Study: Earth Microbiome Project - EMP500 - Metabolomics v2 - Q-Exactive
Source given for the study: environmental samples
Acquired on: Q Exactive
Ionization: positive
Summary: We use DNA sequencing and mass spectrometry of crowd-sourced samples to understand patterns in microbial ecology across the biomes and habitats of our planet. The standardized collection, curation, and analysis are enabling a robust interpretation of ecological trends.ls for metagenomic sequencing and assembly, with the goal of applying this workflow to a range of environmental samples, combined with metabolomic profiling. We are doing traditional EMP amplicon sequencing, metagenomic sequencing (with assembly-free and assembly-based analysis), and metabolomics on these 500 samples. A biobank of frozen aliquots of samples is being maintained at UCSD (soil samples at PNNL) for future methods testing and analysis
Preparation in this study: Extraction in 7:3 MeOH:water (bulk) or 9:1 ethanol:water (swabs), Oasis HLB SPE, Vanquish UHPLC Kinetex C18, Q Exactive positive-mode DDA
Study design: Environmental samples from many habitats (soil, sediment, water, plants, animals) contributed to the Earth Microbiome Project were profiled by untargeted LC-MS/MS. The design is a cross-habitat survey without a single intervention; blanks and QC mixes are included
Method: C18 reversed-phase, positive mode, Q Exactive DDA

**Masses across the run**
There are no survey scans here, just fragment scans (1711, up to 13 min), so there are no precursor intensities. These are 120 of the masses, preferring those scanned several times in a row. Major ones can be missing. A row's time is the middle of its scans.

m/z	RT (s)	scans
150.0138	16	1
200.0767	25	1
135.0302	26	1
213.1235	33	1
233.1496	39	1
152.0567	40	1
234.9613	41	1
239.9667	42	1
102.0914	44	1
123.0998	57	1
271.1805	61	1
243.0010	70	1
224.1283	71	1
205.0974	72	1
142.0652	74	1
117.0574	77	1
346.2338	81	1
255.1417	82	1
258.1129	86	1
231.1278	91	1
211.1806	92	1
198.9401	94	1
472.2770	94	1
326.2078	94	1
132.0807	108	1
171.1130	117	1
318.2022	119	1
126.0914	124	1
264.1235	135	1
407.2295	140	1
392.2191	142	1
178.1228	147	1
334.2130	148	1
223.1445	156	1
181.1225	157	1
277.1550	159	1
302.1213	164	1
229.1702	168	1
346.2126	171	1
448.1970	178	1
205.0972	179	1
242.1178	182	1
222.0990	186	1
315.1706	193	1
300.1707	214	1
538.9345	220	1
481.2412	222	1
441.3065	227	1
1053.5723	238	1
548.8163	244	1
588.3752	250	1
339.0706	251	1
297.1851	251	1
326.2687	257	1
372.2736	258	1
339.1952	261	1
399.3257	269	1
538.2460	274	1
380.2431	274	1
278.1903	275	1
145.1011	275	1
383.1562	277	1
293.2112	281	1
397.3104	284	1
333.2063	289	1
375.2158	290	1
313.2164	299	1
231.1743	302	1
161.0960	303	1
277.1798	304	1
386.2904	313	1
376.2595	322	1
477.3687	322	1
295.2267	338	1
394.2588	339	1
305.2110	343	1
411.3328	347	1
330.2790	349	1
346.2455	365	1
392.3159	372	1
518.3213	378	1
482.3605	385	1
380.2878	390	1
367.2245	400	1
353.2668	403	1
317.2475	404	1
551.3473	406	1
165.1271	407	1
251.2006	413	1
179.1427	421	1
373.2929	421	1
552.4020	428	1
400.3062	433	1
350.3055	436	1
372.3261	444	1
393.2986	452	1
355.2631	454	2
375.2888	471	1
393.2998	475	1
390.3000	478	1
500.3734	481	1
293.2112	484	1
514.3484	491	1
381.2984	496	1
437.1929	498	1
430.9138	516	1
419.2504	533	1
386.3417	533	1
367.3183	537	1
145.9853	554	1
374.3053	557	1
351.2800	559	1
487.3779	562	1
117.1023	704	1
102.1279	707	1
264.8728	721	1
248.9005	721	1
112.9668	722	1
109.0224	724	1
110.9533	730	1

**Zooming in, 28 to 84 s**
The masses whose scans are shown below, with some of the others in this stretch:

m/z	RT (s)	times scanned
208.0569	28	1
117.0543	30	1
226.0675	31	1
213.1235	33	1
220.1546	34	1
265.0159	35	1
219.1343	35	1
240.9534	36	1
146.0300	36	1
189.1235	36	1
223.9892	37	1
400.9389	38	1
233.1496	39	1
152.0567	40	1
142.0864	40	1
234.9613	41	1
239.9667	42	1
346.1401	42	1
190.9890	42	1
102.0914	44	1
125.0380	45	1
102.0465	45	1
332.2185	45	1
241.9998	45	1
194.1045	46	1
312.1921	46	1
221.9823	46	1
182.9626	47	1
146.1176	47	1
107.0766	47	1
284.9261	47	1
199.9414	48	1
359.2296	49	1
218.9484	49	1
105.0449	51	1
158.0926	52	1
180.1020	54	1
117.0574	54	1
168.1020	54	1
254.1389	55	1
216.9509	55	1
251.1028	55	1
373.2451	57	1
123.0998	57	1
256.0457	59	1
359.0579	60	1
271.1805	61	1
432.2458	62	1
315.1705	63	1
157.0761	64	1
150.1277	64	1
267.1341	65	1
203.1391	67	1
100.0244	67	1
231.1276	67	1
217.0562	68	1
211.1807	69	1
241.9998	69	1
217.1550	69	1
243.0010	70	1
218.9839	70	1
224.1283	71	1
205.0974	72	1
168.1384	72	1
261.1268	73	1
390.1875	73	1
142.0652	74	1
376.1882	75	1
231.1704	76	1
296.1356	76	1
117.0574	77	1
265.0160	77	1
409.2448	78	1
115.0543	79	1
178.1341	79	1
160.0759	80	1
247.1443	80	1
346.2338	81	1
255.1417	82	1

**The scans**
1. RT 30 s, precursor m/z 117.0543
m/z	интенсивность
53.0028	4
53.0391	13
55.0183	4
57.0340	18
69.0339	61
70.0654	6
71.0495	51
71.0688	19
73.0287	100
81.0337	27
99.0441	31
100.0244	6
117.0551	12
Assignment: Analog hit: Monomethyl glutaric acid | COC(=O)CCCC(=O)O | [M+H-H2O]+ | delta -12.0000 | -C. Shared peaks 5, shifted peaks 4. That gives C5H9O3+. The link is tentative.

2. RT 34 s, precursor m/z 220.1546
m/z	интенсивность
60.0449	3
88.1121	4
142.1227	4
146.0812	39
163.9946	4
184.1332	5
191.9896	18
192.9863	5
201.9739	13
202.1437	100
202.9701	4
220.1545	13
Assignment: Likely formula C10H21NO4 ([M+H]+, ion C10H22NO4+).

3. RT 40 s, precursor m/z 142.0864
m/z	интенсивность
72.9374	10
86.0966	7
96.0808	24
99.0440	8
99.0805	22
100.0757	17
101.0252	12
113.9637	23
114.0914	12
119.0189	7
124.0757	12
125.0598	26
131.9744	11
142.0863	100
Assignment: Composition C7H12NO2+; not identified further.

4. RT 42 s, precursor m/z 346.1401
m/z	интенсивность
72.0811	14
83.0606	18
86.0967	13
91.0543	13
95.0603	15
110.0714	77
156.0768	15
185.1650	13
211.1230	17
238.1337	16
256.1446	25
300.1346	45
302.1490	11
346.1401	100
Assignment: Likely formula C17H19N3O5 ([M+H]+, ion C17H20N3O5+). Class: Carboxylic acids and derivatives.

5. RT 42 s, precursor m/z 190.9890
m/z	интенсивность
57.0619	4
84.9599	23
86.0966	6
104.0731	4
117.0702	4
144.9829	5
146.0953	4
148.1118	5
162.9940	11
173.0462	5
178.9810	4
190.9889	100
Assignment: Precursor loses CO to 162.9940, CH2O2 to 144.9829. No formula scored well. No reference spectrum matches.

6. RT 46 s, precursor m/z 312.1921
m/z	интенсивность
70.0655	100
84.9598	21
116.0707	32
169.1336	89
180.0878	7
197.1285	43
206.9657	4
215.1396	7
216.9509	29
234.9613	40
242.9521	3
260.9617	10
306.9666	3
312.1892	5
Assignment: Likely formula C15H25N3O4 ([M+H]+, ion C15H26N3O4+). Class: Carboxylic acids and derivatives.
Structure candidates for C15H25N3O4 [M+H]+, most likely first:
  Pro-Val-Pro, CC(C)C(NC(=O)C1CCCN1)C(=O)N1CCCC1C(=O)O, p=0.48
  other, p=0.52

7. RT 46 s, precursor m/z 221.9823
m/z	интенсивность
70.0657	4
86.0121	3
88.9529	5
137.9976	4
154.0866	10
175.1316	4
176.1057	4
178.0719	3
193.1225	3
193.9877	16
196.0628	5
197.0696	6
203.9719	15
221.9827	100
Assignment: Precursor loses H2O to 203.9719, CO to 193.9877. No formula scored well. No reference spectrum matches.

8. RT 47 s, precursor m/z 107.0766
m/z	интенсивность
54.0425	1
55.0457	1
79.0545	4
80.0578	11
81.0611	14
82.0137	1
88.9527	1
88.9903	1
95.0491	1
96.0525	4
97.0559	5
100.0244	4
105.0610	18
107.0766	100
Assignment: No formula scored well. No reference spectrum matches.

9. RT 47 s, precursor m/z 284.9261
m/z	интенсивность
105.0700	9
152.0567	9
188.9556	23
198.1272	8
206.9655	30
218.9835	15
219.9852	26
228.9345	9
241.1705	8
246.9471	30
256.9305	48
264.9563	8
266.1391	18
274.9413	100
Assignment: Likely inorganic or metal-containing ion.

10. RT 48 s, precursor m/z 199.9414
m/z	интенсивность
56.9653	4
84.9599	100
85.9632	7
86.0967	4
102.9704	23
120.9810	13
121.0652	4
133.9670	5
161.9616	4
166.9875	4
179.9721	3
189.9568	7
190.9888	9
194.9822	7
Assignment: Likely inorganic or metal-containing ion.

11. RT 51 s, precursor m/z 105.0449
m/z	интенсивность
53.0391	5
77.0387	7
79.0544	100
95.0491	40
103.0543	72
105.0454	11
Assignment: By mass alone: 77.0387 C6H5+. No formula scored well. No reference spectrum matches.

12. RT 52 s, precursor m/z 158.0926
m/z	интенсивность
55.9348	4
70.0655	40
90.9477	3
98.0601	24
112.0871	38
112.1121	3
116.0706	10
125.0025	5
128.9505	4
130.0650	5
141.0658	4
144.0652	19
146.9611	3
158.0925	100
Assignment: Likely formula C6H11N3O2 ([M+H]+, ion C6H12N3O2+).

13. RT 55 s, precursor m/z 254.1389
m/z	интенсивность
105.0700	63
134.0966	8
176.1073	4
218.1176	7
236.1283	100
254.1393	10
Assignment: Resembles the [M+H]+ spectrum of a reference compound (OCC(O)C(O)C(O)CNCCc1ccccc1, m/z 256.1543); the precursor differs by -H2. (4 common, 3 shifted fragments) Likely C13H19NO4, observed as [M+H]+. Reads as two fewer hydrogens (one more ring or double bond).

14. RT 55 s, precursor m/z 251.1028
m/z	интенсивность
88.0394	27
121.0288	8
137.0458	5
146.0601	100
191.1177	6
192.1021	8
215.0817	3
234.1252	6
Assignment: Likely formula C12H14N2O4 ([M+H]+, ion C12H15N2O4+).
Structure candidates for C12H14N2O4 [M+H]+, most likely first:
  COC(=O)C(N)CC1(O)C(=O)Nc2ccccc21 (in silico), p=0.10
  other, p=0.90

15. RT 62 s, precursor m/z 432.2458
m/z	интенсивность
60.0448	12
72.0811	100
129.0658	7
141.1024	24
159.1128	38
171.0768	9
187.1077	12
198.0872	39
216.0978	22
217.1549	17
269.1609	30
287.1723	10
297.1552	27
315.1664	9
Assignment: Likely formula C18H33N5O7 ([M+H]+, ion C18H34N5O7+).

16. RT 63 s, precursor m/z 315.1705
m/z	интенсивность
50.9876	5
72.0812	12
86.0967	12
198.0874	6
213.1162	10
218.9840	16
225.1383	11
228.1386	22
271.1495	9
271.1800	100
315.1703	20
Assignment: Precursor loses CO2 to 271.1800. Ion formula probably C18H23N2O3+.

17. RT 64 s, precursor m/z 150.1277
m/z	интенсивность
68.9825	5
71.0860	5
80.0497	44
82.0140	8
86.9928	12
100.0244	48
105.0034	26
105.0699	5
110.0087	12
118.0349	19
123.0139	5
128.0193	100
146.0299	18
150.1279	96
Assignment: Composition C10H16N+; not identified further. A better scan would help confirm this. Much of the strong signal is not assigned to this ion.

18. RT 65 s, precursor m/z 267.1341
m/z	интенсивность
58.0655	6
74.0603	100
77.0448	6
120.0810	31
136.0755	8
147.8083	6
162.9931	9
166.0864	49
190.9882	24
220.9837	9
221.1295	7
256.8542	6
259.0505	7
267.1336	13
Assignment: Likely formula C13H18N2O4 ([M+H]+, ion C13H19N2O4+). Class: Carboxylic acids and derivatives.
Structure candidates for C13H18N2O4 [M+H]+, most likely first:
  H-Thr-Phe-OH, CC(O)C(N)C(=O)NC(Cc1ccccc1)C(=O)O, p=0.10
  other, p=0.90

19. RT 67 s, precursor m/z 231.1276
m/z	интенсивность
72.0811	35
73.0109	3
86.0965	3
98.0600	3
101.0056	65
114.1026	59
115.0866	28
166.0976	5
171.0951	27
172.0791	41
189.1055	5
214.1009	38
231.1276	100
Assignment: Likely formula C9H18N4OS ([M+H]+, ion C9H19N4OS+). Class: Carboxylic acids and derivatives.
Structure candidates for C9H18N4OS [M+H]+, most likely first:
  CSC=CC(=O)NCCCCNC(=N)N (in silico), p=0.16
  CSC=CC(=O)NC(=N)NCCCCN (in silico), p=0.04
  other, p=0.80

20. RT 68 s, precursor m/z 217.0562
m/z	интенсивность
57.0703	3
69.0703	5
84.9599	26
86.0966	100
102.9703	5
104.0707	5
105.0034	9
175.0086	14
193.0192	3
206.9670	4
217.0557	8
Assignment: Precursor loses C3H6 to 175.0086. Ranked ion formulas (unconfirmed): C9H14ClN2S+, score 0.24. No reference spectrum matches.

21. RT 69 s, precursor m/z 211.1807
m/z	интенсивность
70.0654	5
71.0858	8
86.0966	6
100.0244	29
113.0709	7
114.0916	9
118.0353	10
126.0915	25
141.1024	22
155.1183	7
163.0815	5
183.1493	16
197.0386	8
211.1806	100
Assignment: Precursor loses C2H4 to 183.1493, C4H8 to 155.1183. Composition C12H23N2O+; not identified further.

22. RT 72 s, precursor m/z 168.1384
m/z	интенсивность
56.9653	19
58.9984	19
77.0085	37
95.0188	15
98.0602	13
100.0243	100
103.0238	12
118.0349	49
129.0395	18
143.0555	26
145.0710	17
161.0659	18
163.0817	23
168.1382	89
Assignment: Ion formula probably C10H18NO+. Much of the strong signal is not assigned to this ion.

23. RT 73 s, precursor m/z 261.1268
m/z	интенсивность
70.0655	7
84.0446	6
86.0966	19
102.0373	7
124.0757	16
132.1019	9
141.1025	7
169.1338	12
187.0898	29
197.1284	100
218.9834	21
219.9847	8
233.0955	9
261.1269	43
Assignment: Composition C11H21N2O3S+; not identified further. Class: Carboxylic acids and derivatives.

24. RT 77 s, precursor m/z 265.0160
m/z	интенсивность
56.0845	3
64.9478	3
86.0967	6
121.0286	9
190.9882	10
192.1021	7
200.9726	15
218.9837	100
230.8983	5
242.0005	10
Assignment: Likely metal adduct ion.

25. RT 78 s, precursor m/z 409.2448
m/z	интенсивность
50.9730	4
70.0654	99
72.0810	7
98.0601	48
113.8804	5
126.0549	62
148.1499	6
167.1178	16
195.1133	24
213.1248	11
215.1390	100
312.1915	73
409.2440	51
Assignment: Likely formula C20H32N4O5 ([M+H]+, ion C20H33N4O5+). Class: Polypeptides.
Structure candidates for C20H32N4O5 [M+H]+, most likely first:
  CC(C)C(NC(=O)C1CCCN1C(=O)C1CCCN1C(=O)C1CCCN1)C(=O)O (in silico), p=0.22
  other, p=0.78

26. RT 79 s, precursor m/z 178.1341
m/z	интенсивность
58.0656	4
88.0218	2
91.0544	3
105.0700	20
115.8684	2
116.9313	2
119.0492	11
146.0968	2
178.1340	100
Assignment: Likely formula C10H15N3 ([M+H]+, ion C10H16N3+). Class: Benzene and substituted derivatives.

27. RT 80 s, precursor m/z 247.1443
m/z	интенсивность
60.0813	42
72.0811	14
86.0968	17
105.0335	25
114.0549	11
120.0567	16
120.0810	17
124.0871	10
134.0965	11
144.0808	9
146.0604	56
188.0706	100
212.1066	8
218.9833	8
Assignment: Composition C14H19N2O2+; not identified further.

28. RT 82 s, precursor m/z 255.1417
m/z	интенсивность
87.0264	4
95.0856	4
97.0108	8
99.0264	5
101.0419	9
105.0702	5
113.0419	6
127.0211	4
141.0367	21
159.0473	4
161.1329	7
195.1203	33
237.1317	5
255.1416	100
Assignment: Composition C14H23O2S+; not identified further.

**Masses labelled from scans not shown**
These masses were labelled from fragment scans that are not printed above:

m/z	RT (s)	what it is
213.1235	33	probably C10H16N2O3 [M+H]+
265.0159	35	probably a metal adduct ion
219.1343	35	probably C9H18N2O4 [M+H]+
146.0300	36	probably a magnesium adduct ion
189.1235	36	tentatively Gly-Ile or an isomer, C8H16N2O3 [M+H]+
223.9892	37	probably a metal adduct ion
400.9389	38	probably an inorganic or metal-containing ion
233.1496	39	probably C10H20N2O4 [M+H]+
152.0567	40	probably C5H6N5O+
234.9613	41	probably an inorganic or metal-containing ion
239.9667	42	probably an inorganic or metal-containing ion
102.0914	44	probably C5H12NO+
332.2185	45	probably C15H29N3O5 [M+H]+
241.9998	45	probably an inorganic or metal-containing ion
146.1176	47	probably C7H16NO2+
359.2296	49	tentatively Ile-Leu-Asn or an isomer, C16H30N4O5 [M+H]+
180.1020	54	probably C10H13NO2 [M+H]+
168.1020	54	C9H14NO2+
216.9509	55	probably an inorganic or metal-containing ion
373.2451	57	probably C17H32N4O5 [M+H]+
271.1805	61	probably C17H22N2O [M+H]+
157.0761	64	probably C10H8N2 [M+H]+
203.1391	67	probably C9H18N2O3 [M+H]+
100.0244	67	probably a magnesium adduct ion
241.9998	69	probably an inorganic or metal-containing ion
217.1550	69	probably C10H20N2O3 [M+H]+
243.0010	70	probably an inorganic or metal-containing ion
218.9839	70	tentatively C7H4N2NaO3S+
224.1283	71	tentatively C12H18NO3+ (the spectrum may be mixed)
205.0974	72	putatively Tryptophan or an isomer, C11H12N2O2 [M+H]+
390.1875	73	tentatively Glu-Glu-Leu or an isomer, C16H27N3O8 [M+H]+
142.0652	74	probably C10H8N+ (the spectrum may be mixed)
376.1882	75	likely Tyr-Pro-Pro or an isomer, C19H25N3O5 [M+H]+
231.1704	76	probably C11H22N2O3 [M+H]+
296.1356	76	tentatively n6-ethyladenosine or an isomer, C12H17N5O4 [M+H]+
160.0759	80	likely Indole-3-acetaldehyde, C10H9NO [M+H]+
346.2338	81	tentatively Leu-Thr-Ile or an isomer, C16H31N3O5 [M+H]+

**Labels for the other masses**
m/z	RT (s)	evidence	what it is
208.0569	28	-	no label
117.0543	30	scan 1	C5H9O3+
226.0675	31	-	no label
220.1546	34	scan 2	probably C10H21NO4 [M+H]+
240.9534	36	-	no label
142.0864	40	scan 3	C7H12NO2+
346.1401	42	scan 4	probably C17H19N3O5 [M+H]+
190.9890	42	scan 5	no label
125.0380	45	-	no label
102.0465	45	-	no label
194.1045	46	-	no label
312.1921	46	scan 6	probably C15H25N3O4 [M+H]+
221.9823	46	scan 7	no label
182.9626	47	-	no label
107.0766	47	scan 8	no label
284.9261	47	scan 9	probably an inorganic or metal-containing ion
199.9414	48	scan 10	probably an inorganic or metal-containing ion
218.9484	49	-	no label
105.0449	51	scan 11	no label
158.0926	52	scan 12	probably C6H11N3O2 [M+H]+
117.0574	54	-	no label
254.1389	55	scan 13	probably C13H19NO4 [M+H]+
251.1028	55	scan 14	probably C12H14N2O4 [M+H]+
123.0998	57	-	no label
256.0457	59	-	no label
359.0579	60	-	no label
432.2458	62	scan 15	probably C18H33N5O7 [M+H]+
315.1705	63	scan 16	tentatively C18H23N2O3+
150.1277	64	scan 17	probably C10H16N+ (the spectrum may be mixed)
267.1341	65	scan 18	probably C13H18N2O4 [M+H]+
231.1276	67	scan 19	probably C9H18N4OS [M+H]+
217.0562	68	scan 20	no label
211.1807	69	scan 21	C12H23N2O+
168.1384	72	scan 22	tentatively C10H18NO+ (the spectrum may be mixed)
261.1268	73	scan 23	C11H21N2O3S+
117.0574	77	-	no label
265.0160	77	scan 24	probably a metal adduct ion
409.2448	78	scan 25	probably C20H32N4O5 [M+H]+
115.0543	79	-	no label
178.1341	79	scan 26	probably C10H15N3 [M+H]+
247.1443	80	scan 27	C14H19N2O2+
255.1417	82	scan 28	C14H23O2S+